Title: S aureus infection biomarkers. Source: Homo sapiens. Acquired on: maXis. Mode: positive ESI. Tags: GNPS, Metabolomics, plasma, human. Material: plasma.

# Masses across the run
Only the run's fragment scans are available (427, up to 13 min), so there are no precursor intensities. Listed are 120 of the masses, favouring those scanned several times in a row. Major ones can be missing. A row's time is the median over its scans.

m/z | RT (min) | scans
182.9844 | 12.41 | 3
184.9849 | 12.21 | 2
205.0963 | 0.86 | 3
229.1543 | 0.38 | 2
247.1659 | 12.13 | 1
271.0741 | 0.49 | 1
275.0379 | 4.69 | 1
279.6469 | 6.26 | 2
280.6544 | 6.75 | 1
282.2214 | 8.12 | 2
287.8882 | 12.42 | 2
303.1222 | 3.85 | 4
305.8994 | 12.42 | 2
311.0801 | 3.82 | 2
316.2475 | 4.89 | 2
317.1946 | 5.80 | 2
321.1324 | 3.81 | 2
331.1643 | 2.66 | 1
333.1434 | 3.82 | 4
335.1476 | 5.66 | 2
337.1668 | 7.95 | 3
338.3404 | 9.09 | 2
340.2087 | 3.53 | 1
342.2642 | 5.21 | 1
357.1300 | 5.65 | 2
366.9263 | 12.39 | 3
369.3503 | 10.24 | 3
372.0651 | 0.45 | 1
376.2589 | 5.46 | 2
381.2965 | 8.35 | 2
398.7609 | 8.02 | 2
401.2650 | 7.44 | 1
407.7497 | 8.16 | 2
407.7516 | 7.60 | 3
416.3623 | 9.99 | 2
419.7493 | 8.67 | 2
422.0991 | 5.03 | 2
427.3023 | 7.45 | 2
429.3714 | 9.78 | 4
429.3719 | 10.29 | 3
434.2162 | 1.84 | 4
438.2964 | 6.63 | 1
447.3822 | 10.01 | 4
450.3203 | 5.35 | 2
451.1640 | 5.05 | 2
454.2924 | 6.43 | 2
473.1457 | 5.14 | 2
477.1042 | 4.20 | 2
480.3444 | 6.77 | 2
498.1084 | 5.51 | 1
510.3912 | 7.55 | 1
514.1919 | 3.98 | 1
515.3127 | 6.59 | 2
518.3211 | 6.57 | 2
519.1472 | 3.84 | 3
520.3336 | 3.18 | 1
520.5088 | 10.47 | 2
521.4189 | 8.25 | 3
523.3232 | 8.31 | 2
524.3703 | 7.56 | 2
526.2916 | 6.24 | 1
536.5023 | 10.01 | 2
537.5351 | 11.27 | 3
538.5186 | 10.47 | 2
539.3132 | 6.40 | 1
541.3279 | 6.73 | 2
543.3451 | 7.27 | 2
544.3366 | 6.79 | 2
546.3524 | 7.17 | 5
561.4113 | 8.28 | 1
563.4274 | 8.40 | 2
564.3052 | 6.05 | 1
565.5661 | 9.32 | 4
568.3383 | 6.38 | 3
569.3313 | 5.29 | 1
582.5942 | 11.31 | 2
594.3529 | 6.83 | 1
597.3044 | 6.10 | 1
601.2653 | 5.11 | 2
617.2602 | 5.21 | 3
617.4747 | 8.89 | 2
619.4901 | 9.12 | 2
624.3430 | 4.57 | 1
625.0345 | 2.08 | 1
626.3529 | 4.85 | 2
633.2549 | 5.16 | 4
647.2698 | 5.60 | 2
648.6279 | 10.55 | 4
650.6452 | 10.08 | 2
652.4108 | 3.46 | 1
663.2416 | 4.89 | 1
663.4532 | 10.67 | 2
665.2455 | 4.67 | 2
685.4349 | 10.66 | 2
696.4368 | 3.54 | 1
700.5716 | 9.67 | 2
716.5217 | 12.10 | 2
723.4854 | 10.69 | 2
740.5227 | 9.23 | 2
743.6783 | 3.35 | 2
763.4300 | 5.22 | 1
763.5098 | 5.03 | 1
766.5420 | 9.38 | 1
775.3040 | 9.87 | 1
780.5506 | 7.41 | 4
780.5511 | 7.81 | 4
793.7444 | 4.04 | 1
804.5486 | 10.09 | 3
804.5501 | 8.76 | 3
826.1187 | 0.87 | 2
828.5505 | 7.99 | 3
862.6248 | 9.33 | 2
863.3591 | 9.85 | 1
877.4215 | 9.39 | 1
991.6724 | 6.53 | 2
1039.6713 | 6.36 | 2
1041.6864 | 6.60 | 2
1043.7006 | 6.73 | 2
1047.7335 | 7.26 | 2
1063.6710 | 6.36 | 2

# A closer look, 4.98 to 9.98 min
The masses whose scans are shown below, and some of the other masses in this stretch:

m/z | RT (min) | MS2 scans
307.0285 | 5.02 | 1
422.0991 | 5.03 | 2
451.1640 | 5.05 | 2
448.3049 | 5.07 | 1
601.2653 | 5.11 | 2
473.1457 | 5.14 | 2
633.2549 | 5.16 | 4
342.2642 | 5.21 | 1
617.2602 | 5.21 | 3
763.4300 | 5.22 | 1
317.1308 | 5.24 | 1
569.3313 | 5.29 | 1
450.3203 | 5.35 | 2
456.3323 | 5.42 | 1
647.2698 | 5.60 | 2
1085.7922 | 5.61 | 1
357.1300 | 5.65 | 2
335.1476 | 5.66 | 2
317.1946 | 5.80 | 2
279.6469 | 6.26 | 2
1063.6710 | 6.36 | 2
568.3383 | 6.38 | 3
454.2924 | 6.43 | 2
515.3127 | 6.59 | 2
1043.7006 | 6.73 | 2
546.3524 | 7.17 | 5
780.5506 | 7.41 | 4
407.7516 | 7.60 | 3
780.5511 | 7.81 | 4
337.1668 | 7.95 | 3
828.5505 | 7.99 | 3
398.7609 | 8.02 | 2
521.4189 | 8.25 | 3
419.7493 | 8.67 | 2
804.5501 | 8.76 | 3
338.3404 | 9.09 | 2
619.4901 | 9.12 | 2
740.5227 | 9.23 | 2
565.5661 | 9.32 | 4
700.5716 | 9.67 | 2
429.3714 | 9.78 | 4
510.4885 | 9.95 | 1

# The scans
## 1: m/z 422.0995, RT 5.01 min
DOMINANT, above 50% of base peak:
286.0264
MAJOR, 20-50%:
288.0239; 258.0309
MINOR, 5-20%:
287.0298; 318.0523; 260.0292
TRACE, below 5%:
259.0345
Likely O-Des[2-aminoethyl]-O-carboxymethyl dehydroamlodipine, CCOC(=O)c1c(COCC(=O)O)nc(C)c(C(=O)OC)c1-c1ccccc1Cl (C20H20ClNO7, [M+H]+). Likely class: Benzene and substituted derivatives.
Peak formulas, by exact mass: 318.0523 C16H13ClNO4+; 288.0239 C11H11ClNO6+; 286.0264 C15H9ClNO3+; 258.0309 C14H9ClNO2+
Structure candidates for C20H20ClNO7 [M+H]+, most likely first: O-Des[2-aminoethyl]-O-carboxymethyl dehydroamlodipine, CCOC(=O)c1c(COCC(=O)O)nc(C)c(C(=O)OC)c1-c1ccccc1Cl (88%); other (12%)

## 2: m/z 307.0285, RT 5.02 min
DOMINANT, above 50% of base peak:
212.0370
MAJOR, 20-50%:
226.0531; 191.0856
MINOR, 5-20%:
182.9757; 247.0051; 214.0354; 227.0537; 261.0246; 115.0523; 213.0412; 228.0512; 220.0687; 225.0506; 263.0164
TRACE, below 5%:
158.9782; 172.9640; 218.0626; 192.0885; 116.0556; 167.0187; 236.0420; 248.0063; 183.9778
C16H13Cl2O2+; most likely C16H12Cl2O2 as [M+H]+. No structure assigned.
Peak formulas, by exact mass: 247.0051 C14H9Cl2+ loss of C2H4O2; 226.0531 C15H11Cl+•; 212.0370 C14H9Cl+•; 191.0856 C15H11+; 182.9757 C9H5Cl2+

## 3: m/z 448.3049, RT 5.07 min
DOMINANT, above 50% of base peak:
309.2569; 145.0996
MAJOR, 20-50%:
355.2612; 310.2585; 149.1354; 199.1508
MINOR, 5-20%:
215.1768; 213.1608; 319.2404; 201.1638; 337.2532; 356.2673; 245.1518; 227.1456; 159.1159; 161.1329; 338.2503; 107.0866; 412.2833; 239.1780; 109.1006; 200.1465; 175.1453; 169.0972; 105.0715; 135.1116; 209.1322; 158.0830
C26H42NO5+; most likely C26H41NO5 as [M+H]+. No structure assigned.
Peak formulas, by exact mass: 412.2833 C26H38NO3+ loss of 2 H2O; 355.2612 C24H35O2+ loss of C2H7NO3; 337.2532 C24H33O+; 319.2404 C24H31+; 309.2569 C23H33+; 245.1518 C16H21O2+; 239.1780 C18H23+; 209.1322 C16H17+; 201.1638 C15H21+; 161.1329 C12H17+; 159.1159 C12H15+; 145.0996 C11H13+; 109.1006 C8H13+
Structure candidates for C26H41NO5 [M+H]+, most likely first: CC(CCC(=O)NCC(=O)O)C1CCC2C3CCC4CC(O)CCC4(C)C3CC(=O)C12C (in silico) (12%); other (88%)

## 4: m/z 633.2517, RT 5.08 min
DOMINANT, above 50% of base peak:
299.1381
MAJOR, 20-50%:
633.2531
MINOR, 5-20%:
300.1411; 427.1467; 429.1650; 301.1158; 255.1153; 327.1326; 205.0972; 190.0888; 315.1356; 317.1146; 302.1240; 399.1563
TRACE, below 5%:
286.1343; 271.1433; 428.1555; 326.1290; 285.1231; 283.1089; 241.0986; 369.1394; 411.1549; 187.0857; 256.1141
Ion formula probably C33H37N4O9+.
Peak formulas, by exact mass: 633.2531 C33H37N4O9+ (precursor); 429.1650 C22H25N2O7+; 399.1563 C26H23O4+; 327.1326 C18H19N2O4+; 315.1356 C22H19O2+; 302.1240 C13H20NO7+; 301.1158 C16H17N2O4+; 299.1381 C17H19N2O3+; 271.1433 C16H19N2O2+; 255.1153 C20H15+; 205.0972 C11H13N2O2+

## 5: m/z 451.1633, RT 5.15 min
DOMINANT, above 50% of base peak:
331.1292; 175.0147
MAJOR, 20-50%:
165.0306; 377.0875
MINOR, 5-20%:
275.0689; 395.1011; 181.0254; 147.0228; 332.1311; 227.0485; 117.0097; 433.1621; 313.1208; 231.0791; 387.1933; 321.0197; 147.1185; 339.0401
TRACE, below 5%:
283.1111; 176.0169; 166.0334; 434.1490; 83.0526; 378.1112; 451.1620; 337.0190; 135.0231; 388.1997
Ion formula probably C19H33O8P2+.
Peak formulas, by exact mass: 451.1620 C19H33O8P2+ (precursor); 395.1011 C15H25O8P2+ loss of C4H8; 377.0875 C15H23O7P2+ loss of C4H10O; 339.0401 C11H17O8P2+; 313.1208 C15H22O5P+; 231.0791 C17H11O+; 181.0254 C5H10O5P+; 175.0147 C6H8O4P+; 165.0306 C5H10O4P+

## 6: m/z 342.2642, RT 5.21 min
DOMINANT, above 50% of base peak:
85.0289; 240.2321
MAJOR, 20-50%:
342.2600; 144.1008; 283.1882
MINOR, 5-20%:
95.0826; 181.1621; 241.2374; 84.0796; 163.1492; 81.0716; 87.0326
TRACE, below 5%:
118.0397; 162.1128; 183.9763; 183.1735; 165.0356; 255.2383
[M+H]+ of CAR 12:1, C19H35NO4 (rule-based lipid annotation).
Peak formulas, by exact mass: 342.2600 C19H36NO4+ (precursor); 283.1882 C16H27O4+ loss of C3H9N; 240.2321 C15H30NO+; 183.1735 C12H23O+; 162.1128 C7H16NO3+; 144.1008 C7H14NO2+; 85.0289 C4H5O2+; 84.0796 C5H10N+

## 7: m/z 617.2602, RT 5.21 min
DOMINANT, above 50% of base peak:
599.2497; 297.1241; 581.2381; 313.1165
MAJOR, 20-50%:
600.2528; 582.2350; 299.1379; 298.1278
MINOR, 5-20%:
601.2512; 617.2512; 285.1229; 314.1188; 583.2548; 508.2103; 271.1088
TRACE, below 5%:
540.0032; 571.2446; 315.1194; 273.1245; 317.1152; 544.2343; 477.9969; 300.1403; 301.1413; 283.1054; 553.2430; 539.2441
Ion formula probably C33H37N4O8+. A better scan would help confirm this.
Peak formulas, by exact mass: 617.2512 C33H37N4O8+ (precursor); 599.2497 C33H35N4O7+ loss of H2O; 581.2381 C33H33N4O6+ loss of 2 H2O; 508.2103 C32H30NO5+; 313.1165 C17H17N2O4+; 299.1379 C17H19N2O3+; 285.1229 C16H17N2O3+

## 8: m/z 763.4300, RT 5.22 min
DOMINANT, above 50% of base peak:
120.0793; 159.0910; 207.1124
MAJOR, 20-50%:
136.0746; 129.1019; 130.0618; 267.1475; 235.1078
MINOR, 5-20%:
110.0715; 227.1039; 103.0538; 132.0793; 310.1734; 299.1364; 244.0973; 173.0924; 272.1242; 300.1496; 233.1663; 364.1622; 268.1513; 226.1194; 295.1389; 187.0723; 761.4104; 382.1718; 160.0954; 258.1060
By mass alone: 159.0910 C10H11N2+, 103.0538 C8H7+. Often a marker: 159.0910 (tryptophan immonium); isomers are possible. Formula: undetermined. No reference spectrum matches.

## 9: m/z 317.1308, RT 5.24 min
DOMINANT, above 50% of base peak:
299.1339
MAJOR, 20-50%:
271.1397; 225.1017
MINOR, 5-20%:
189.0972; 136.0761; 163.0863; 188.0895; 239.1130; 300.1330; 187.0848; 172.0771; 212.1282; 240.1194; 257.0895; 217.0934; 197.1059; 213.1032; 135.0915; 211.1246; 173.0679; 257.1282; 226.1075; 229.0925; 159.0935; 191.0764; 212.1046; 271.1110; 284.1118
Mass differences fit C5H7NO3 to 188.0895. By mass alone: 136.0761 C8H10NO+. Often a marker: 136.0761 (tyrosine immonium); isomers are possible. Formula: undetermined. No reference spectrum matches.

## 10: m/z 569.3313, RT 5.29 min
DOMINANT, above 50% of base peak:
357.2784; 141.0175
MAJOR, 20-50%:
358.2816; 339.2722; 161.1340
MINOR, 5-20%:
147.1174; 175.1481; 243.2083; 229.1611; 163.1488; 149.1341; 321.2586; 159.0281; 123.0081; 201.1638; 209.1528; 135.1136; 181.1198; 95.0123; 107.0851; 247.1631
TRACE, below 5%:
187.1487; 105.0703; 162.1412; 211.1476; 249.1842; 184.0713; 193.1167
C30H49O10+; most likely C30H48O10 as [M+H]+. No structure assigned. Likely class: Steroids and steroid derivatives.
Peak formulas, by exact mass: 357.2784 C24H37O2+; 249.1842 C16H25O2+; 243.2083 C18H27+; 211.1476 C16H19+; 209.1528 C13H21O2+; 201.1638 C15H21+; 175.1481 C13H19+; 159.0281 C6H7O5+; 141.0175 C6H5O4+; 107.0851 C8H11+; 105.0703 C8H9+; 95.0123 C5H3O2+
Structure candidates for C30H48O10 [M+H]+, most likely first: chenodeoxycholoyl-24-O-(beta-glucuronate), CC(CCC(=O)OC1OC(C(=O)O)C(O)C(O)C1O)C1CCC2C3C(O)CC4CC(O)CCC4(C)C3CCC12C (8%); hyodeoxycholate 6-O-(beta-glucuronate), CC(CCC(=O)O)C1CCC2C3CC(OC4OC(C(=O)O)C(O)C(O)C4O)C4CC(O)CCC4(C)C3CCC12C (4%); CC(CCC(=O)O)C1CCC2C3C(O)CC4CC(OC5OC(C(=O)O)C(O)C(O)C5O)CCC4(C)C3CCC12C (3%); other (85%)

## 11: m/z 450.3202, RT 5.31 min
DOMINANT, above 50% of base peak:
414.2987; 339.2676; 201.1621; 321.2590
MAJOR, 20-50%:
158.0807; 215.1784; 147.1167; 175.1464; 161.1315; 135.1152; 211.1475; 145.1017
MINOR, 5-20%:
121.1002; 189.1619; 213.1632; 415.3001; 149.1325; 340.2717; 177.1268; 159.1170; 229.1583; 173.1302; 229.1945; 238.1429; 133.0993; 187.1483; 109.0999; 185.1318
Likely Glycoursodeoxycholic acid, CC(CCC(=O)NCC(=O)O)C1CCC2C3C(O)CC4CC(O)CCC4(C)C3CCC12C (C26H43NO5, [M+H]+). Likely class: Steroids and steroid derivatives.
Peak formulas, by exact mass: 414.2987 C26H40NO3+ loss of 2 H2O; 339.2676 C24H35O+; 238.1429 C13H20NO3+; 229.1945 C17H25+; 229.1583 C16H21O+; 215.1784 C16H23+; 213.1632 C16H21+; 211.1475 C16H19+; 201.1621 C15H21+; 189.1619 C14H21+; 187.1483 C14H19+; 185.1318 C14H17+; 177.1268 C12H17O+; 175.1464 C13H19+; 161.1315 C12H17+; 159.1170 C12H15+; 158.0807 C7H12NO3+; 149.1325 C11H17+; 147.1167 C11H15+; 145.1017 C11H13+; 121.1002 C9H13+; 109.0999 C8H13+
Structure candidates for C26H43NO5 [M+H]+, most likely first: Glycoursodeoxycholic acid, CC(CCC(=O)NCC(=O)O)C1CCC2C3C(O)CC4CC(O)CCC4(C)C3CCC12C (83%); glycodeoxycholic acid, CC(CCC(=O)NCC(=O)O)C1CCC2C3CCC4CC(O)CCC4(C)C3CC(O)C12C (3%); other (14%)

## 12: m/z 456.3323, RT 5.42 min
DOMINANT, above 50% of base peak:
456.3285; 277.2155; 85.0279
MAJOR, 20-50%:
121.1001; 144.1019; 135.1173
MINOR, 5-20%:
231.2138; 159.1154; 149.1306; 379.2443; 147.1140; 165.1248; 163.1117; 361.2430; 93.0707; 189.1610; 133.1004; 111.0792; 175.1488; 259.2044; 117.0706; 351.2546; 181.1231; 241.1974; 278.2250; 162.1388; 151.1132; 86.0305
CAR 18:2;O2, C25H45NO6, [M+H]+; acylcarnitine by its class-specific fragments. The places of the oxygens and of any double bond are not determined.
Peak formulas, by exact mass: 456.3285 C25H46NO6+ (precursor); 379.2443 C22H35O5+; 351.2546 C24H33NO+•; 277.2155 C18H29O2+; 163.1117 C11H15O+; 162.1388 C12H18+•; 159.1154 C12H15+; 144.1019 C7H14NO2+; 135.1173 C10H15+; 133.1004 C10H13+; 121.1001 C9H13+; 111.0792 C7H11O+; 85.0279 C4H5O2+

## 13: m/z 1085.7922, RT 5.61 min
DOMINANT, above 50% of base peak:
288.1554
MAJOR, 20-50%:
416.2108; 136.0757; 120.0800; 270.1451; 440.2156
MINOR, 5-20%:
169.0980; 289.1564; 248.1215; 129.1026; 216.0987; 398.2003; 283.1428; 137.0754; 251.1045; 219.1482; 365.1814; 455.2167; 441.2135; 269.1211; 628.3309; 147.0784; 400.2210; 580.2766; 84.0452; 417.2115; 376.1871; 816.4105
By mass alone: 136.0757 C8H10NO+, 129.1026 C6H13N2O+, 120.0800 C8H10N+. Often a marker: 136.0757 (tyrosine immonium), 120.0800 (phenylalanine immonium); isomers are possible. Formula: undetermined. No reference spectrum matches.

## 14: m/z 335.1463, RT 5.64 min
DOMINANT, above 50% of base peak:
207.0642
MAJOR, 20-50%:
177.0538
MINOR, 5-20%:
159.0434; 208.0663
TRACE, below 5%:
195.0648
C18H22O6, [M+H]+: COC(=O)CCC(C)=CCc1c(O)c2c(c(C)c1OC)COC2=O or an isomer (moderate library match).
Peak formulas, by exact mass: 207.0642 C11H11O4+; 195.0648 C10H11O4+; 177.0538 C10H9O3+; 159.0434 C10H7O2+

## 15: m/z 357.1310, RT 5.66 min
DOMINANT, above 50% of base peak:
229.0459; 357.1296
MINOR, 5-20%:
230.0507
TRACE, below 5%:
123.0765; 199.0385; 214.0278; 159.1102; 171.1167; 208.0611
Appears at about the same time as scan 14, and the two masses fit one molecule, C18H22O6, as [M+H]+ there and [M+Na]+ here. Without that clue: Ion formula probably C20H21O6+. May be an in-source fragment. Some main peaks are unassigned, so the spectrum may be mixed.

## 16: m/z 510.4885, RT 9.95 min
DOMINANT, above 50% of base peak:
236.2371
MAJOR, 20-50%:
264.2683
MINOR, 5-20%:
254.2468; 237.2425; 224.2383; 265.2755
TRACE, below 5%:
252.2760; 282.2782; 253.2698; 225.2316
Likely the lipid Cer 32:1;O2 (C32H63NO3, [M+H]+).
Peak formulas, by exact mass: 264.2683 C18H34N+; 254.2468 C16H32NO+; 236.2371 C16H30N+

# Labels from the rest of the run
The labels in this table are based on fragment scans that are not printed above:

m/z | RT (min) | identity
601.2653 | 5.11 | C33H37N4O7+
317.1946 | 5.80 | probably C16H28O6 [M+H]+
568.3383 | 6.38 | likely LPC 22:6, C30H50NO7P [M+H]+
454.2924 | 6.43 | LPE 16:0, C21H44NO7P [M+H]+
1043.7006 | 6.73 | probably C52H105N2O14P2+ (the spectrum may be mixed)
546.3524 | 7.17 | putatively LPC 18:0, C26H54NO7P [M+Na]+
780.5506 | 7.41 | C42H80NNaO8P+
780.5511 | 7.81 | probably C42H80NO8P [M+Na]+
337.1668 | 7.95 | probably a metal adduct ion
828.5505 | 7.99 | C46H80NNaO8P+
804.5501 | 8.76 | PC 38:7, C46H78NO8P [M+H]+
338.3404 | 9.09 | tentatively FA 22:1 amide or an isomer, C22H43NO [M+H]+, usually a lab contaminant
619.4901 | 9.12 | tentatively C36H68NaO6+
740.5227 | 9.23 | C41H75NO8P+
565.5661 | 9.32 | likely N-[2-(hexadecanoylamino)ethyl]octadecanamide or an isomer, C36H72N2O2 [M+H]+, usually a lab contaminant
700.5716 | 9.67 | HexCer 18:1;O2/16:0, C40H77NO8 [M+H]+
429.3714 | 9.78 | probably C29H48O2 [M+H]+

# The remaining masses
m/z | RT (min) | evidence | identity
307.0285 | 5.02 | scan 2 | probably C16H12Cl2O2 [M+H]+
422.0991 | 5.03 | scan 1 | likely O-Des[2-aminoethyl]-O-carboxymethyl dehydroamlodipine, C20H20ClNO7 [M+H]+
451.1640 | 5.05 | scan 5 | tentatively C19H33O8P2+
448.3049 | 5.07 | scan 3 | probably C26H41NO5 [M+H]+
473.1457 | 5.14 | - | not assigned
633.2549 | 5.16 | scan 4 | tentatively C33H37N4O9+
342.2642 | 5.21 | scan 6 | CAR 12:1, C19H35NO4 [M+H]+
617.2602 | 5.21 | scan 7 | tentatively C33H37N4O8+
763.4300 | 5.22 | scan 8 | not assigned
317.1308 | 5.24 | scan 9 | not assigned
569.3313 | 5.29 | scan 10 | probably C30H48O10 [M+H]+
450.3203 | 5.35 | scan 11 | likely Glycoursodeoxycholic acid, C26H43NO5 [M+H]+
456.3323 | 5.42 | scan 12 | CAR 18:2;O2, C25H45NO6 [M+H]+
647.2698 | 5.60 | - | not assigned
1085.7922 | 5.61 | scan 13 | not assigned
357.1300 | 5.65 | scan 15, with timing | tentatively C20H21O6+ (the spectrum may be mixed), though it may just be [M+Na]+ of the molecule that gives 335.1476 (tentatively COC(=O)CCC(C)=CCc1c(O)c2c(c(C)c1OC)COC2=O or an isomer)
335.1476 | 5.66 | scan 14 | tentatively COC(=O)CCC(C)=CCc1c(O)c2c(c(C)c1OC)COC2=O or an isomer, C18H22O6 [M+H]+
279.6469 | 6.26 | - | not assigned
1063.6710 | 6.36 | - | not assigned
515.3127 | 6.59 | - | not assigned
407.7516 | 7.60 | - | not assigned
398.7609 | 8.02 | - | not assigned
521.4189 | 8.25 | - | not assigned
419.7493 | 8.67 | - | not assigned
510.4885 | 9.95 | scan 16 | likely Cer 32:1;O2, C32H63NO3 [M+H]+